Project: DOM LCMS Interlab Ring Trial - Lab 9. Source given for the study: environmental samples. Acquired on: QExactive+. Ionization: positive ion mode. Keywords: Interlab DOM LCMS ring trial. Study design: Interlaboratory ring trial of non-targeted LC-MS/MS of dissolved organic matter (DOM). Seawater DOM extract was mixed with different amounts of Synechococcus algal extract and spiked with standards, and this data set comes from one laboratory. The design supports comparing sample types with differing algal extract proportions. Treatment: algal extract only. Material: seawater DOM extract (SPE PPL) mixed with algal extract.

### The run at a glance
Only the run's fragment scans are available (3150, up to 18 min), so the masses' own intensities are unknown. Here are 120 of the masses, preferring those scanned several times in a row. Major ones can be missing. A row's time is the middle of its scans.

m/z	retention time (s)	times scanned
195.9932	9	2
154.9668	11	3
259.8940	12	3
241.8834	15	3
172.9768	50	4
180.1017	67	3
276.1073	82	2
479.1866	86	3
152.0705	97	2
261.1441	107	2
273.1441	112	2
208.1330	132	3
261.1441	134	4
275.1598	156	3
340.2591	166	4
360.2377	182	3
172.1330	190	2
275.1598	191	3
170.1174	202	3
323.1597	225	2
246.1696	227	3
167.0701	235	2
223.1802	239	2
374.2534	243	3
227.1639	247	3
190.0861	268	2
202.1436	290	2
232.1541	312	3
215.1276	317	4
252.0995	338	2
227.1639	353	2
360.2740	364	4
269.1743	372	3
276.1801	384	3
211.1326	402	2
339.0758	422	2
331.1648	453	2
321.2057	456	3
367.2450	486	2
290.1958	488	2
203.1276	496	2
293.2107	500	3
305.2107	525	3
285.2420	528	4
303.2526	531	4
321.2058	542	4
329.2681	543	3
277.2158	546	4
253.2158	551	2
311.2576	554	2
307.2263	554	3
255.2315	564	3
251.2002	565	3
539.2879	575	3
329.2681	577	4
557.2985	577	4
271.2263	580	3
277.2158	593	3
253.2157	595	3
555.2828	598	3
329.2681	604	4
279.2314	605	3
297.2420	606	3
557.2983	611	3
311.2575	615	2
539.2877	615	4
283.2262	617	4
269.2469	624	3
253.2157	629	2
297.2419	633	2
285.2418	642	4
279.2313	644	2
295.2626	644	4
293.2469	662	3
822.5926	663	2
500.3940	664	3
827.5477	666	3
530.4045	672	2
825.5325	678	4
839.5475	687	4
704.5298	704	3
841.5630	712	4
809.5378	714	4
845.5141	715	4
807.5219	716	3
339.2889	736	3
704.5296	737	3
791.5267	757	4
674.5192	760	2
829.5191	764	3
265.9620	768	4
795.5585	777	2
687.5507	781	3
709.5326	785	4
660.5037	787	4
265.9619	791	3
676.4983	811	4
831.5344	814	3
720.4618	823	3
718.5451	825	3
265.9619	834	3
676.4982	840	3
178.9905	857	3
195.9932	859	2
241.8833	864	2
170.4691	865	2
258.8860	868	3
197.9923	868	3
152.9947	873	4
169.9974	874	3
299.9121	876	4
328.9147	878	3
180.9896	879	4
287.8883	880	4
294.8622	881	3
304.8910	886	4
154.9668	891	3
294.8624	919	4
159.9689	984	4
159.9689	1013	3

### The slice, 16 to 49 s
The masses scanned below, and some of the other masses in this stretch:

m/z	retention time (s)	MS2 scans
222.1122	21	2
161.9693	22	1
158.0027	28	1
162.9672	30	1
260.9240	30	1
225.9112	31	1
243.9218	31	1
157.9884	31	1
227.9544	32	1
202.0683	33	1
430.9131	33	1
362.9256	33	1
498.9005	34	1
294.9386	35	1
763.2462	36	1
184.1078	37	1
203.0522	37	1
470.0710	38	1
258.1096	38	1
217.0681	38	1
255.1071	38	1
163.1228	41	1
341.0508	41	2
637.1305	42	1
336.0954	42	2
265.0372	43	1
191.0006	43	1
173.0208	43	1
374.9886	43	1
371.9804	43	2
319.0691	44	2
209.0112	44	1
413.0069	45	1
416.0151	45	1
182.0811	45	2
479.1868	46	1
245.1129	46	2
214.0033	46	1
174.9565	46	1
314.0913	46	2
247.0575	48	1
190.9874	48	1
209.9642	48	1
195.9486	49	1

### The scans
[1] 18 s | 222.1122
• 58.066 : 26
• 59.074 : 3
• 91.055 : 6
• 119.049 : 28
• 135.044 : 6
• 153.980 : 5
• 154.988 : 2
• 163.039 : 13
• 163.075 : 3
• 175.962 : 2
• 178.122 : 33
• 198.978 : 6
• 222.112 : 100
The ion is C12H16NO3+.
Peaks: 222.112 precursor; 178.122 C11H16NO+ (loss of CO2); 163.075 C10H11O2+ (loss of C2H5NO); 163.039 C9H7O3+ (loss of C3H9N); 135.044 C8H7O2+ (loss of C4H9NO); 119.049 C8H7O+ (loss of C4H9NO2); 91.055 C7H7+ (loss of C5H9NO3); 58.066 C3H8N+ (loss of C9H8O3)
Ranked candidates for C12H16NO3 [M]+: 9% C[N+](C)(C)CC(=O)c1ccc(C(=O)O)cc1 (in silico); 7% C[N+](C)(C)C(C(=O)O)C(=O)c1ccccc1 (in silico); 84% something else

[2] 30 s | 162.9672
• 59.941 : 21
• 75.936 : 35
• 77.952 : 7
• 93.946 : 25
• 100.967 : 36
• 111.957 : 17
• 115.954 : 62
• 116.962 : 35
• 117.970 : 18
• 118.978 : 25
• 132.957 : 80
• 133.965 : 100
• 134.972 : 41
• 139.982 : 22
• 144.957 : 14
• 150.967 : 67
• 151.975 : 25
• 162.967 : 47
Likely inorganic or metal-containing ion.

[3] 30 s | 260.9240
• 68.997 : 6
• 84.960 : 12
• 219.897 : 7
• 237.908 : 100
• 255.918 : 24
Likely inorganic or metal-containing ion.

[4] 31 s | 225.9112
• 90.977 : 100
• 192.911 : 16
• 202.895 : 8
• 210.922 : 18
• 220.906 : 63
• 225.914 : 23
Likely inorganic or metal-containing ion.

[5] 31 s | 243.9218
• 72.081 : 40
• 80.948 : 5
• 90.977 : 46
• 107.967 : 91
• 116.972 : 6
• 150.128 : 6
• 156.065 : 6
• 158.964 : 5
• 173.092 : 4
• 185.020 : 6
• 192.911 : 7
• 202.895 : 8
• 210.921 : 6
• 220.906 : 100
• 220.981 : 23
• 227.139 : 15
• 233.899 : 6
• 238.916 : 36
Likely inorganic or metal-containing ion.

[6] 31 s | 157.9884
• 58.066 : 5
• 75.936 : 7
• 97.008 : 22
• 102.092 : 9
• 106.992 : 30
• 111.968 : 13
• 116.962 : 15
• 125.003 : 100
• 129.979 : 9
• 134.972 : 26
Probably not a sample metabolite as such: calcium adduct ion, CaC5H5NONa+.

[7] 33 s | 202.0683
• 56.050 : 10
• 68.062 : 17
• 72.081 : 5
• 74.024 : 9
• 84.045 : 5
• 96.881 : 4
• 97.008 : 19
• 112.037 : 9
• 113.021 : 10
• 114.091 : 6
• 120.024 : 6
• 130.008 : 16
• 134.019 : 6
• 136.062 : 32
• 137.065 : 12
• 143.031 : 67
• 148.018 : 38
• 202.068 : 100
Ion C6H13NNaO5+, likely [M+Na]+ of C6H13NO5; structure open. Class: Organooxygen compounds.
Peaks: 202.068 precursor; 143.031 C4H8NaO4+ (loss of C2H5NO); 113.021 C3H6NaO3+ (loss of C3H7NO2); 112.037 C3H7NNaO2+ (loss of C3H6O3); 84.045 C4H6NO+; 74.024 C2H4NO2+ (loss of C4H9NaO3); 72.081 C4H10N+ (loss of C2H3NaO5); 56.050 C3H6N+ (loss of C3H7NaO5)
Ranked candidates for C6H13NO5 [M+Na]+: 35% Glucosamine, NC1C(O)OC(CO)C(O)C1O; 65% something else

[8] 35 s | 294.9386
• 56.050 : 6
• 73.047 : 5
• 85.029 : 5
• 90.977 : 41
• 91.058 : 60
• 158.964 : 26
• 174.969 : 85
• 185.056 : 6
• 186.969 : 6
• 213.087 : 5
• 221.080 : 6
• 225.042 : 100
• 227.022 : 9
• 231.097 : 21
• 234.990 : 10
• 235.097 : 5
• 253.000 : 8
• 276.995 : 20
Likely salt cluster ion. A better scan would help confirm this.

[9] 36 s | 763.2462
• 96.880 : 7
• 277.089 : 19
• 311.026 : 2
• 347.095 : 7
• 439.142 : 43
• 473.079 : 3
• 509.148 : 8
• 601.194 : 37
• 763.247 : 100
Losses from the precursor: C6H10O5 to 601.194, C12H20O10 to 439.142. No formula scored well. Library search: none.

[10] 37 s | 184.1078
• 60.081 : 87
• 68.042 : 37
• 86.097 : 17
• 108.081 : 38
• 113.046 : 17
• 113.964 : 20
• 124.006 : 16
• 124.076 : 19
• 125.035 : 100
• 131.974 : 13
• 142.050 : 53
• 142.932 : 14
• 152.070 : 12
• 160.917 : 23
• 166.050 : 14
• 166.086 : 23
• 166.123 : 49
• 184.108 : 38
Ion C8H14N3O2+, likely [M+H]+ of C8H13N3O2; structure open.

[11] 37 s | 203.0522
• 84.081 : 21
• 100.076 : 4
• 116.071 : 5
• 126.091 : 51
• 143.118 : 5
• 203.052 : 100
No formula scored well. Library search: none.

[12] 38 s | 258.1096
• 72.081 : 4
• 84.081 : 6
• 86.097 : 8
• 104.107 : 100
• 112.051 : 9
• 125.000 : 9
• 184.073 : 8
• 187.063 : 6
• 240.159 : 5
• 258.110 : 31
C8H21NO6P, [M]+: Glycero-3-phosphocholine or an isomer (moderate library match). C[N+](C)(C)CCOP(=O)(O)OCC(O)CO. Compound class: Lipids and lipid-like molecules > Glycerophospholipids.
Peaks: 258.110 precursor; 184.073 C5H15NO4P+ (loss of C3H6O2); 125.000 C2H6O4P+ (loss of C6H15NO2); 104.107 C5H14NO+ (loss of C3H7O5P); 86.097 C5H12N+ (loss of C3H9O6P)

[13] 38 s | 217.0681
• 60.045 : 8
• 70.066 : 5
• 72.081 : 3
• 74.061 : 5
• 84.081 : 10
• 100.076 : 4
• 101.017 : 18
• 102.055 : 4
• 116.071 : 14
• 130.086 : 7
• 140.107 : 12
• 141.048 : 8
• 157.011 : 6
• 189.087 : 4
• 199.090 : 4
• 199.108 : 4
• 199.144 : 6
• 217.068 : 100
No formula scored well. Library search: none.

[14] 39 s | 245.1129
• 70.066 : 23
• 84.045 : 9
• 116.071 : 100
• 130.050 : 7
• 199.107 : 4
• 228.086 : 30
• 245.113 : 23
[M+H]+ of C10H16N2O5; best candidate, uncertain: gamma-Glutamylproline, NC(CCC(=O)N1CCCC1C(=O)O)C(=O)O. Class: Carboxylic acids and derivatives.
Peaks: 245.113 precursor; 228.086 C10H14NO5+ (loss of NH3); 199.107 C9H15N2O3+ (loss of CH2O2); 130.050 C5H8NO3+ (loss of C5H9NO2); 116.071 C5H10NO2+ (loss of C5H7NO3); 84.045 C4H6NO+ (loss of C6H11NO4); 70.066 C4H8N+ (loss of C6H9NO5)
Ranked candidates for C10H16N2O5 [M+H]+: 62% gamma-Glutamylproline, NC(CCC(=O)N1CCCC1C(=O)O)C(=O)O; 4% Glu-Pro, NC(CCC(=O)O)C(=O)N1CCCC1C(=O)O; 34% something else

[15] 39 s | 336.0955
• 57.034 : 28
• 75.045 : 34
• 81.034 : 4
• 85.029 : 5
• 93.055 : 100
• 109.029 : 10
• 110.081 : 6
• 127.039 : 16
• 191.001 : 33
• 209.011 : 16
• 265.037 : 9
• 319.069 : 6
Tentatively O=S(=O)(O)CC1OC(OCC(O)CO)C(O)C(O)C1O or a related isomer (C9H18O10S, [M+NH4]+). Class: Glycerolipids.
Peaks: 319.069 C9H19O10S+ (loss of NH3); 265.037 C9H13O7S+; 209.011 C6H9O6S+; 191.001 C6H7O5S+; 127.039 C6H7O3+; 109.029 C6H5O2+; 93.055 C3H9O3+; 85.029 C4H5O2+; 81.034 C5H5O+; 75.045 C3H7O2+; 57.034 C3H5O+

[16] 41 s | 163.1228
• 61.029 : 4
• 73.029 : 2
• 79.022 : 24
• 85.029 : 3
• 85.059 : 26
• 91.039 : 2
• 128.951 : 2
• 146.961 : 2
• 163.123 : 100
No formula scored well. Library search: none.

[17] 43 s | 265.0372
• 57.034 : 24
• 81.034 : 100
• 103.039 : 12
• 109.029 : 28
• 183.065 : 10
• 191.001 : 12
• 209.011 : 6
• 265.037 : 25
Tentative composition C9H13O7S+.
Peaks: 265.037 precursor; 209.011 C6H9O6S+ (loss of C3H4O); 191.001 C6H7O5S+ (loss of C3H6O2); 183.065 C9H11O4+ (loss of H2O3S); 109.029 C6H5O2+ (loss of C3H8O5S); 103.039 C4H7O3+ (loss of C5H6O4S); 81.034 C5H5O+ (loss of C4H8O6S); 57.034 C3H5O+

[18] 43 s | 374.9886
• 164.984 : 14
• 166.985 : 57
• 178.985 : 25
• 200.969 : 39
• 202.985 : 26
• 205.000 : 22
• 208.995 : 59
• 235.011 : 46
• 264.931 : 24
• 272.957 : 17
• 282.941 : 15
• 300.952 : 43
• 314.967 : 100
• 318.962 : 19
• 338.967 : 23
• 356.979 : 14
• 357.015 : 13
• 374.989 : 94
Likely inorganic or metal-containing ion.

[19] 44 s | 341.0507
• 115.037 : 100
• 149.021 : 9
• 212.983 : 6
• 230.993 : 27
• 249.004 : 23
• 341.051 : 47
Elutes with scan 15, and together they fit one molecule, C9H18O10S, as [M+NH4]+ there and [M+Na]+ here. [M+Na]+ of C9H18O10S; probably O=S(=O)(O)CC1OC(OCC(O)CO)C(O)C(O)C1O or a near isomer. Class: Glycerolipids.
Peaks: 341.051 precursor; 249.004 C6H10NaO7S+ (loss of C3H8O3); 115.037 C3H8NaO3+

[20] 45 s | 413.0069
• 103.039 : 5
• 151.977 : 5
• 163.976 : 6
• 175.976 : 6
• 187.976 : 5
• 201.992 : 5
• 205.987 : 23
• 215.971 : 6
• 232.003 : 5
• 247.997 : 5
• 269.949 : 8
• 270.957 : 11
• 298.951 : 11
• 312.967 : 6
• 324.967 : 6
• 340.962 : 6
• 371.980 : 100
Likely inorganic or metal-containing ion.

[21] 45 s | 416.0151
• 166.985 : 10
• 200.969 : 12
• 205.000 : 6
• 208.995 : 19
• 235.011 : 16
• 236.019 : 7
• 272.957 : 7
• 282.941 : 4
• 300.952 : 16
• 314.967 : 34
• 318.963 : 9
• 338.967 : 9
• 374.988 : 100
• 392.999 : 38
Likely inorganic or metal-containing ion.

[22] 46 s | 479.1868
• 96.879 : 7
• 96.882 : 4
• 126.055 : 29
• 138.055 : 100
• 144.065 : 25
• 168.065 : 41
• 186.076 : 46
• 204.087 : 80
[M+H-H2O]+ of C19H32N2O13; probably (NAG)(NAM)-None, CC(=O)NC1C(OC2C(CO)OC(O)C(NC(C)=O)C2OC(C)C(=O)O)OC(CO)C(O)C1O or a near isomer. Class: Organooxygen compounds.
Peaks: 204.087 C8H14NO5+; 186.076 C8H12NO4+; 168.065 C8H10NO3+; 144.065 C6H10NO3+; 138.055 C7H8NO2+; 126.055 C6H8NO2+
Ranked candidates: 24% (NAG)(NAM)-None, CC(=O)NC1C(OC2C(CO)OC(O)C(NC(C)=O)C2OC(C)C(=O)O)OC(CO)C(O)C1O as [M+H-H2O]+; 7% (NAG)(anNAM)-None, CC(=O)NC1C(OC2C3COC(O3)C(NC(C)=O)C2OC(C)C(=O)O)OC(CO)C(O)C1O as [M+H]+; 7% beta-MurNAc-(1->4)-GlcpNAc, CC(=O)NC1C(O)OC(CO)C(OC2OC(CO)C(O)C(OC(C)C(=O)O)C2NC(C)=O)C1O as [M+H-H2O]+; 3% CC(=O)NC1C(OC(=O)C(C)OC2C(O)C(CO)OC(O)C2NC(C)=O)OC(CO)C(O)C1O as [M+H-H2O]+; 59% something else

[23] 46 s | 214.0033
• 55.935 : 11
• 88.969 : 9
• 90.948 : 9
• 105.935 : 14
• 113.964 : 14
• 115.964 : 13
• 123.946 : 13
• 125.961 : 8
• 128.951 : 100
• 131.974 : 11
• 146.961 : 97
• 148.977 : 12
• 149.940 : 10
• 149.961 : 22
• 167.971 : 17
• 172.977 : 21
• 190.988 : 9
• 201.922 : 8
Likely inorganic or metal-containing ion.

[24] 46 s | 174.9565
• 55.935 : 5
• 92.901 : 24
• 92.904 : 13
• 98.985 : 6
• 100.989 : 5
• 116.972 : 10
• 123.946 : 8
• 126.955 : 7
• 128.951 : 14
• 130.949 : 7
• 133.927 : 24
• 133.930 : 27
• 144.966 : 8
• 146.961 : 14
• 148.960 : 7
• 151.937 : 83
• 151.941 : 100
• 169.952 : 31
Likely inorganic or metal-containing ion.

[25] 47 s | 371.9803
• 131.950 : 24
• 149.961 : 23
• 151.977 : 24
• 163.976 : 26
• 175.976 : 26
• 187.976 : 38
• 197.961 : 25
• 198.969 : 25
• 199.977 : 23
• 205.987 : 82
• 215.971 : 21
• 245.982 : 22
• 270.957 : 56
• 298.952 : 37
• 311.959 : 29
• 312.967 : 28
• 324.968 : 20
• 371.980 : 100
Likely inorganic or metal-containing ion.

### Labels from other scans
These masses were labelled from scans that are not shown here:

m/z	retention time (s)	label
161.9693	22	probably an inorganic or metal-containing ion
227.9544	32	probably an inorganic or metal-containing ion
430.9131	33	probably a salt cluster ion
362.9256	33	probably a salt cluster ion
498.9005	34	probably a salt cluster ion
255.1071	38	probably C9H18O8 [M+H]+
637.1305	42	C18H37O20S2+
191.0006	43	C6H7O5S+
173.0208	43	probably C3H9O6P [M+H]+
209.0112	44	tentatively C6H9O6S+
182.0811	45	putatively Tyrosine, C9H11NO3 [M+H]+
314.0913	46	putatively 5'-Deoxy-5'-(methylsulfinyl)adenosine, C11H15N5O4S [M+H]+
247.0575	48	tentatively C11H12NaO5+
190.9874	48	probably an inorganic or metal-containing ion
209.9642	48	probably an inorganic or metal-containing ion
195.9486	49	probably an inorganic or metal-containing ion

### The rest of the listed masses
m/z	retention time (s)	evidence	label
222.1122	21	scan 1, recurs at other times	C12H16NO3+ (perhaps background, or a peak's tail)
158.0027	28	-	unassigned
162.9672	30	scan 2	probably an inorganic or metal-containing ion
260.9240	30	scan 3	probably an inorganic or metal-containing ion
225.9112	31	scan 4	probably an inorganic or metal-containing ion
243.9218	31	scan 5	probably an inorganic or metal-containing ion
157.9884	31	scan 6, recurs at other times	probably a calcium adduct ion (perhaps background, or a peak's tail)
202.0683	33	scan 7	probably C6H13NO5 [M+Na]+
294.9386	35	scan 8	probably a salt cluster ion
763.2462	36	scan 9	unassigned
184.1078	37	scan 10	probably C8H13N3O2 [M+H]+
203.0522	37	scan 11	unassigned
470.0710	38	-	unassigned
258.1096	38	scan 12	tentatively Glycero-3-phosphocholine or an isomer, C8H21NO6P [M]+
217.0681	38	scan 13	unassigned
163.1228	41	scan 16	unassigned
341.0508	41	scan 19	likely O=S(=O)(O)CC1OC(OCC(O)CO)C(O)C(O)C1O or an isomer, C9H18O10S [M+Na]+
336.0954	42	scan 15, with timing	probably [M+NH4]+ of the molecule that gives 341.0508 (likely O=S(=O)(O)CC1OC(OCC(O)CO)C(O)C(O)C1O or an isomer)
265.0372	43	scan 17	tentatively C9H13O7S+
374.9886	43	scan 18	probably an inorganic or metal-containing ion
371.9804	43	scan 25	probably an inorganic or metal-containing ion
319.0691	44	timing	probably [M+H]+ of the molecule that gives 341.0508 (likely O=S(=O)(O)CC1OC(OCC(O)CO)C(O)C(O)C1O or an isomer)
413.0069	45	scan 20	probably an inorganic or metal-containing ion
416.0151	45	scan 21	probably an inorganic or metal-containing ion
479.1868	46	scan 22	likely (NAG)(NAM)-None or an isomer, C19H32N2O13 [M+H-H2O]+
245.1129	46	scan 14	tentatively gamma-Glutamylproline, C10H16N2O5 [M+H]+
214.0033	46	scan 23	probably an inorganic or metal-containing ion
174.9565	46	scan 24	probably an inorganic or metal-containing ion

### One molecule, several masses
- At 41 s, 3 masses probably come from one molecule, likely O=S(=O)(O)CC1OC(OCC(O)CO)C(O)C(O)C1O or an isomer (C9H18O10S): 341.0508 [M+Na]+, 319.0691 [M+H]+ and 336.0954 [M+NH4]+.